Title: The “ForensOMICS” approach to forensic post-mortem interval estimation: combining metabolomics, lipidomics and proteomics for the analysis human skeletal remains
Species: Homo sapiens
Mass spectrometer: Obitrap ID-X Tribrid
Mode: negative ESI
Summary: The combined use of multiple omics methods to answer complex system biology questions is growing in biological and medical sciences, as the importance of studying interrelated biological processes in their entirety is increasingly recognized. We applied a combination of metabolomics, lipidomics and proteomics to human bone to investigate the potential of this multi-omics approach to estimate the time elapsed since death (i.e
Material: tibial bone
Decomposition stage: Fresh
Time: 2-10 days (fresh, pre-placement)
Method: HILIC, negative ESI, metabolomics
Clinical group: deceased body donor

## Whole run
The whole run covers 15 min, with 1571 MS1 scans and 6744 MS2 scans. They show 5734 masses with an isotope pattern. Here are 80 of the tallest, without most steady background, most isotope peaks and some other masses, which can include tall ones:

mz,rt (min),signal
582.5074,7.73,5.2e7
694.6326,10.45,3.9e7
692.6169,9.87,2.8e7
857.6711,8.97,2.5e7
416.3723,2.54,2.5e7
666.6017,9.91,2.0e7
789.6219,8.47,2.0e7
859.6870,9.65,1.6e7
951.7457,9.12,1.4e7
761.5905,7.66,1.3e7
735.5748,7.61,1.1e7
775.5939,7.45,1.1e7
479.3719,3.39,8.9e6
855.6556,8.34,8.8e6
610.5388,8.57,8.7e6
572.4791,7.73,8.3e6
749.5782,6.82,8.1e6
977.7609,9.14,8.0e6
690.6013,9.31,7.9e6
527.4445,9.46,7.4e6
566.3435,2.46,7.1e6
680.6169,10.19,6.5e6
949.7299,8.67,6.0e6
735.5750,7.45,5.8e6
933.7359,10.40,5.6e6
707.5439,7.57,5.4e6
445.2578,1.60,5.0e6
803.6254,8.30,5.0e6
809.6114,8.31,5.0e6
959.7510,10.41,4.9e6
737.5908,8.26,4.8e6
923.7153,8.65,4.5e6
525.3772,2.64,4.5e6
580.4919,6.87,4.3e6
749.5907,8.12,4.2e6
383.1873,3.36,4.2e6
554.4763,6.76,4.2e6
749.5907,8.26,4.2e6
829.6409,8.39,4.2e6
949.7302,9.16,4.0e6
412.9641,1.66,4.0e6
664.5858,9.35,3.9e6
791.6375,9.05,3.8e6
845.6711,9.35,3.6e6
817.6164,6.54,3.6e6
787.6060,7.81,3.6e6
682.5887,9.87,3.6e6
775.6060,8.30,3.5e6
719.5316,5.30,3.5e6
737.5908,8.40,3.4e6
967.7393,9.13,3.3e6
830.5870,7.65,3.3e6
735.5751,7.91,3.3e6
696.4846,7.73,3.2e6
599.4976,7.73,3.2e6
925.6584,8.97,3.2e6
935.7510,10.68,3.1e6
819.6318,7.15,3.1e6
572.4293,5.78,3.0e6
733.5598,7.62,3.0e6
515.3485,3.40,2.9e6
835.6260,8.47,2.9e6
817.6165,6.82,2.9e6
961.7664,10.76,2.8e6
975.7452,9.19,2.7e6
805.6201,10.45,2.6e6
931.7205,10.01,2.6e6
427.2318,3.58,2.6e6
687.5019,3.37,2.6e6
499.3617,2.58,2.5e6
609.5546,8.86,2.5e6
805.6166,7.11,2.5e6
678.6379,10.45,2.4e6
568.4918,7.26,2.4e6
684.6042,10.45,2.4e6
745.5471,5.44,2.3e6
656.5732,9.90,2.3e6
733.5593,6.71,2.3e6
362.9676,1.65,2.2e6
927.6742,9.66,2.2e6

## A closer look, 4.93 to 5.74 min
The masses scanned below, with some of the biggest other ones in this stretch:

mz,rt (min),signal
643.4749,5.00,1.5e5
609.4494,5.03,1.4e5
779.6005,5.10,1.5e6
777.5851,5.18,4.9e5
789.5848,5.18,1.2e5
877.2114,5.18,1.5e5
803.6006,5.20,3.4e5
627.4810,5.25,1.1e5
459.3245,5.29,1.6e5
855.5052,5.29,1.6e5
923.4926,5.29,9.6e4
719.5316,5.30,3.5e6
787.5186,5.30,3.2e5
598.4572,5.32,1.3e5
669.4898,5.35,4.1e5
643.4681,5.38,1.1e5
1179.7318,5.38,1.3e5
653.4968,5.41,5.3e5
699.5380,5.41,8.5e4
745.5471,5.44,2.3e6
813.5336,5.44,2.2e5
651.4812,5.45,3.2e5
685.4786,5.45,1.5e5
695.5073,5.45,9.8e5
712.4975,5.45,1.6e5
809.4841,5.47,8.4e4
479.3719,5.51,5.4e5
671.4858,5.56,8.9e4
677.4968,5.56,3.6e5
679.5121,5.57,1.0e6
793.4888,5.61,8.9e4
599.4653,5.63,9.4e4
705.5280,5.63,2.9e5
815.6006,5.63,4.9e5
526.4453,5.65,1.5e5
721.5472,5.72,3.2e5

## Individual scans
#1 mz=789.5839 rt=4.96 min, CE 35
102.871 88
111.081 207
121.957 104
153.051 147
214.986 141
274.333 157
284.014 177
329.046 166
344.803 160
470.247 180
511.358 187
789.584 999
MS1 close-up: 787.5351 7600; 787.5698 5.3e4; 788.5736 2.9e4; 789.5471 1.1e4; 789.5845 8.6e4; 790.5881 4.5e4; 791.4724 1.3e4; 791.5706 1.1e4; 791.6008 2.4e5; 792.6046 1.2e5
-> Best ion formula, uncertain: C47H81O9-. A better scan would help confirm this.

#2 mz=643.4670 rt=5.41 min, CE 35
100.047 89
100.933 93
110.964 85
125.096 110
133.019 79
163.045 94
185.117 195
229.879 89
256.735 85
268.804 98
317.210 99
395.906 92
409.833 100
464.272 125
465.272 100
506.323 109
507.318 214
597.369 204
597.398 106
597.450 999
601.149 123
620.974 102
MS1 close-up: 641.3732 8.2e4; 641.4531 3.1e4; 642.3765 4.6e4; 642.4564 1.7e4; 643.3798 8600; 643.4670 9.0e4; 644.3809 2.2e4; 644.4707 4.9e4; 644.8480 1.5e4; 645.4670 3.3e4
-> Formula candidates: C38H63N2O6-, score 0.09. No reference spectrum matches.

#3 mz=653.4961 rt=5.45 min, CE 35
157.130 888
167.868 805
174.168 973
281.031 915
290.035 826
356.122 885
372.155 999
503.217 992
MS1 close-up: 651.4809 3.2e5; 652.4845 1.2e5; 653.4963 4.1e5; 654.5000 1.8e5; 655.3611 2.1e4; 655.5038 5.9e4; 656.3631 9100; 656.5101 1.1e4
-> Best ion formula, uncertain: C38H69O8-. A better scan would help confirm this. Some main peaks are unassigned, so the spectrum may be mixed.

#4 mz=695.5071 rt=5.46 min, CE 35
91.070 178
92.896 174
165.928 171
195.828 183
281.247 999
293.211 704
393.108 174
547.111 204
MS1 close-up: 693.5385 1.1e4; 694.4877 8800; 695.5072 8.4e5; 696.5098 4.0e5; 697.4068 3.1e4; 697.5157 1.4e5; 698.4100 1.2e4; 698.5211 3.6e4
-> Formula candidates: C40H71O9-, score 0.48; C47H67O4-, score 0.13. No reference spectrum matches.

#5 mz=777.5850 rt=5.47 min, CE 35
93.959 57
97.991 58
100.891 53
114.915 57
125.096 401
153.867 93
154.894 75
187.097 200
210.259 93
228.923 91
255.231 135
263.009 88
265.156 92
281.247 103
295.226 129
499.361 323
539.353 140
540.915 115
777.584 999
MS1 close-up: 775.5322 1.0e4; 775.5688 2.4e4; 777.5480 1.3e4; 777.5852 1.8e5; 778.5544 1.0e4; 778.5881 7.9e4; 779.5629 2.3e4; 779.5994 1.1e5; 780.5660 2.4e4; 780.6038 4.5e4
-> Best ion formula, uncertain: C46H81O9-. A better scan would help confirm this. Estimated probability 0.77.
Peak assignments: m/z 777.584 precursor; m/z 539.353 C30H51O8-; m/z 499.361 C28H51O7-; m/z 295.226 C18H31O3-; m/z 281.247 C18H33O2-; m/z 265.156 C19H21O-; m/z 255.231 C16H31O2-; m/z 187.097 C9H15O4-; m/z 125.096 C8H13O-

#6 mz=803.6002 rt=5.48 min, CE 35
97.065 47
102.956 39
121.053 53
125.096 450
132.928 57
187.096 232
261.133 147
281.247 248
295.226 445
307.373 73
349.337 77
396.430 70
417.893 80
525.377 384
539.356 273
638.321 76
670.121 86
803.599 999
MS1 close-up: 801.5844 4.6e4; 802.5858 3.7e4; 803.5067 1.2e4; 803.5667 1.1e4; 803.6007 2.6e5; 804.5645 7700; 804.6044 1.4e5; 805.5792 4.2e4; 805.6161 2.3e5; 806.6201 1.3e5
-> Best ion formula, uncertain: C48H83O9-.
Peak assignments: m/z 803.599 precursor; m/z 539.356 C30H51O8-; m/z 525.377 C30H53O7-; m/z 295.226 C18H31O3-; m/z 281.247 C18H33O2-; m/z 261.133 C12H21O6-; m/z 187.096 C9H15O4-; m/z 125.096 C8H13O-; m/z 97.065 C6H9O-

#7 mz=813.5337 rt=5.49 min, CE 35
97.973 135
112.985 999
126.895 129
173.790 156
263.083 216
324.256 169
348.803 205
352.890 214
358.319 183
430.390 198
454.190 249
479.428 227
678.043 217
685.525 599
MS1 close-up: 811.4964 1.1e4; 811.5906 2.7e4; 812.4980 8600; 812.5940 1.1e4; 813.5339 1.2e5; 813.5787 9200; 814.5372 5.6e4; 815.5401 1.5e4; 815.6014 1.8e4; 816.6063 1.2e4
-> The ion is C41H79N2NaO10P-. Another ion of the same compound would help confirm this. Estimated probability 0.97.
Peak assignments: m/z 430.390 C25H52NO4-; m/z 112.985 C2H2NaO4-

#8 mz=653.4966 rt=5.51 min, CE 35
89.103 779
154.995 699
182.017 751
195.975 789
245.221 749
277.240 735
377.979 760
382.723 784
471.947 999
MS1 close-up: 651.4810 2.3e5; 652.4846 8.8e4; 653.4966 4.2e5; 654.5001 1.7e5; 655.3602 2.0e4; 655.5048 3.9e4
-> Best ion formula, uncertain: C38H69O8-. A better scan would help confirm this. Some main peaks are unassigned, so the spectrum may be mixed.

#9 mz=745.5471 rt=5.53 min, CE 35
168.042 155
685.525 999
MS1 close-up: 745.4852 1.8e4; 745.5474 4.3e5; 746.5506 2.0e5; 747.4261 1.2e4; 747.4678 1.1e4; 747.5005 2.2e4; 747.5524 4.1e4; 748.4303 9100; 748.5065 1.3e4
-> [M+HCOO]- of SM 34:2;O2, C39H77N2O6P. Estimated probability 0.98.
Peak assignments: m/z 685.525 C38H74N2O6P- loss of C2H4O2; m/z 168.042 C4H11NO4P-

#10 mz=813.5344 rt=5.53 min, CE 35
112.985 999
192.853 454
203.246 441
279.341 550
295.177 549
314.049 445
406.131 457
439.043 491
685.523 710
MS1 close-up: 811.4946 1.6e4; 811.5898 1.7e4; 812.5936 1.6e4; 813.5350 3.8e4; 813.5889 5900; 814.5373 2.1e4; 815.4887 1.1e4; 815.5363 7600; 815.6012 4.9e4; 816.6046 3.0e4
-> Comes out with scan 9, and the two masses fit one molecule, C39H77N2O6P, as [M+HCOO]- there and [M+HCOO+HCOONa]- here. The ion is then C41H79N2NaO10P-.

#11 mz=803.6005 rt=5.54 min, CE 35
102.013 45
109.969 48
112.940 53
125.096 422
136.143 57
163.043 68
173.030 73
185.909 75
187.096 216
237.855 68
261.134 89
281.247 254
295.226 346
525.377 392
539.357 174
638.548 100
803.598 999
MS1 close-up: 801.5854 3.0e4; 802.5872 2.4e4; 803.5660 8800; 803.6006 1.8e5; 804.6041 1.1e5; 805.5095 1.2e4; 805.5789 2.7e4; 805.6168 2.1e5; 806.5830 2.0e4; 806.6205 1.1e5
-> Best ion formula, uncertain: C48H83O9-.
Peak assignments: m/z 803.598 precursor; m/z 539.357 C30H51O8-; m/z 525.377 C30H53O7-; m/z 295.226 C18H31O3-; m/z 281.247 C18H33O2-; m/z 261.134 C12H21O6-; m/z 187.096 C9H15O4-; m/z 125.096 C8H13O-

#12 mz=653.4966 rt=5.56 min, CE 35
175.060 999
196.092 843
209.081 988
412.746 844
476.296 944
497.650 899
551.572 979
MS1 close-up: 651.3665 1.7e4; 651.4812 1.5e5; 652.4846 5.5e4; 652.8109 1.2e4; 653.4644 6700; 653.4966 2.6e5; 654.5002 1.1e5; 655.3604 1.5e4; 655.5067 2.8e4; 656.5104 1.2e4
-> Best ion formula, uncertain: C38H69O8-. A better scan would help confirm this. Some main peaks are unassigned, so the spectrum may be mixed.

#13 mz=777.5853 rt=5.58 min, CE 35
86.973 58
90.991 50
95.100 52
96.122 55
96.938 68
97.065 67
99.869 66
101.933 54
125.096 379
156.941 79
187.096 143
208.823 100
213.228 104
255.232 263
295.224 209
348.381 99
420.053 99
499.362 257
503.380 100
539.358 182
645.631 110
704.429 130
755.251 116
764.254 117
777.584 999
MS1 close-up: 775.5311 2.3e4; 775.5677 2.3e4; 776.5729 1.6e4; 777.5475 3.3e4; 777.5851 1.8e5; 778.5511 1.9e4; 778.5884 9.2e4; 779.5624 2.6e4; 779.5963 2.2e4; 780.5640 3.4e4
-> The ion is C46H81O9-. A better scan would help confirm this. Estimated probability 0.94.
Peak assignments: m/z 777.584 precursor; m/z 539.358 C30H51O8-; m/z 499.362 C28H51O7-; m/z 295.224 C18H31O3-; m/z 255.232 C16H31O2-; m/z 187.096 C9H15O4-; m/z 125.096 C8H13O-; m/z 97.065 C6H9O-

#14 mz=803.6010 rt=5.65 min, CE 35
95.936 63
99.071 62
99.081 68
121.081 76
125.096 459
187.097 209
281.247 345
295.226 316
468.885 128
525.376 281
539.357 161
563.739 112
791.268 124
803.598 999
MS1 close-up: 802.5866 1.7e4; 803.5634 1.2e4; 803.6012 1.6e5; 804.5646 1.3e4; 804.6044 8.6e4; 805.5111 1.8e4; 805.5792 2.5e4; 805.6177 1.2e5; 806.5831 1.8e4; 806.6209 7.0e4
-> Best ion formula, uncertain: C48H83O9-.
Peak assignments: m/z 803.598 precursor; m/z 539.357 C30H51O8-; m/z 525.376 C30H53O7-; m/z 295.226 C18H31O3-; m/z 281.247 C18H33O2-; m/z 187.097 C9H15O4-; m/z 125.096 C8H13O-; m/z 99.081 C6H11O-

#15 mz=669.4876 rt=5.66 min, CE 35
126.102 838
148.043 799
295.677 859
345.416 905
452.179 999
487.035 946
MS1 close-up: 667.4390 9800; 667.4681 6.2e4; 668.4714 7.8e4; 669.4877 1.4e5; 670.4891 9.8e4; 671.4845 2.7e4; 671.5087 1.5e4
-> Best ion formula, uncertain: C38H69O9-. Another ion of the same compound would help confirm this. Some main peaks are unassigned, so the spectrum may be mixed.

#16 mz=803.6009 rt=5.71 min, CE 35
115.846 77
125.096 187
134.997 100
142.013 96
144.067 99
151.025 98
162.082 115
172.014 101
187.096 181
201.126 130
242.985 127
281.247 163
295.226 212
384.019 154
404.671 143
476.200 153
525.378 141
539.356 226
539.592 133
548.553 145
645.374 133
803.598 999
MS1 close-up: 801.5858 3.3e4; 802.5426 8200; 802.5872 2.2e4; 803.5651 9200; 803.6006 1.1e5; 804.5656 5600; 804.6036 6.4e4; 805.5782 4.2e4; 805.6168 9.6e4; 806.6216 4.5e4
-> The ion is C48H83O9-. A better scan would help confirm this.

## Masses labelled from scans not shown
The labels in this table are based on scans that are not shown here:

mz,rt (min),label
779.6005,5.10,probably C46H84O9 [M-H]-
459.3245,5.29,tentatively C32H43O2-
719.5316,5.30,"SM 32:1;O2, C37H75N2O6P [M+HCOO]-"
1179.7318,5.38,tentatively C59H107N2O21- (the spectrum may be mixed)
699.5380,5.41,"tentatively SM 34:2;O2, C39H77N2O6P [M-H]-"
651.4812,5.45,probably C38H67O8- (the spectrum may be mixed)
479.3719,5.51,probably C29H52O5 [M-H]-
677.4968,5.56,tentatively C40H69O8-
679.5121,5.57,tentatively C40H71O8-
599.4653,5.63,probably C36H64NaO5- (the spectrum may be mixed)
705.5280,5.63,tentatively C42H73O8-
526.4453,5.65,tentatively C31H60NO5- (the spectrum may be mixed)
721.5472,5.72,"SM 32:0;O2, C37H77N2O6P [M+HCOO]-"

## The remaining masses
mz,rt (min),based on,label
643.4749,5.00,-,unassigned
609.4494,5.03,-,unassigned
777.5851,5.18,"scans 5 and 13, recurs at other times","tentatively C46H81O9- (perhaps background, or a peak's tail)"
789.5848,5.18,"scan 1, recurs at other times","tentatively C47H81O9- (perhaps background, or a peak's tail)"
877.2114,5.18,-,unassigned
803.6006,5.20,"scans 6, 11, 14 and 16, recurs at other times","tentatively C48H83O9- (perhaps background, or a peak's tail)"
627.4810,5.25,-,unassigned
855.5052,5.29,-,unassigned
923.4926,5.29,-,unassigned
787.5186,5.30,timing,probably [M+HCOO+HCOONa]- of the molecule that gives 719.5316 (SM 32:1;O2)
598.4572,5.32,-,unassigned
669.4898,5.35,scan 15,tentatively C38H69O9- (the spectrum may be mixed)
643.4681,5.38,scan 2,unassigned
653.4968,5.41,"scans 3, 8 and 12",tentatively C38H69O8- (the spectrum may be mixed)
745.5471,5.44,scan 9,"SM 34:2;O2, C39H77N2O6P [M+HCOO]-"
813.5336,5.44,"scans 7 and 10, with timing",probably [M+HCOO+HCOONa]- of the molecule that gives 745.5471 (SM 34:2;O2)
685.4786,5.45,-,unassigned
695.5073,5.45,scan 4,unassigned
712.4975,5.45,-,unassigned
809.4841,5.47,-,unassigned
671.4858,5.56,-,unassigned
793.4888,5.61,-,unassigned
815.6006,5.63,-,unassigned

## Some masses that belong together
- At 5.30 min, 2 masses probably come from one molecule, SM 32:1;O2 (C37H75N2O6P): 719.5316 [M+HCOO]- and 787.5186 [M+HCOO+HCOONa]-.
- At 5.44 min, 2 masses probably come from one molecule, SM 34:2;O2 (C39H77N2O6P): 745.5471 [M+HCOO]- and 813.5336 [M+HCOO+HCOONa]-.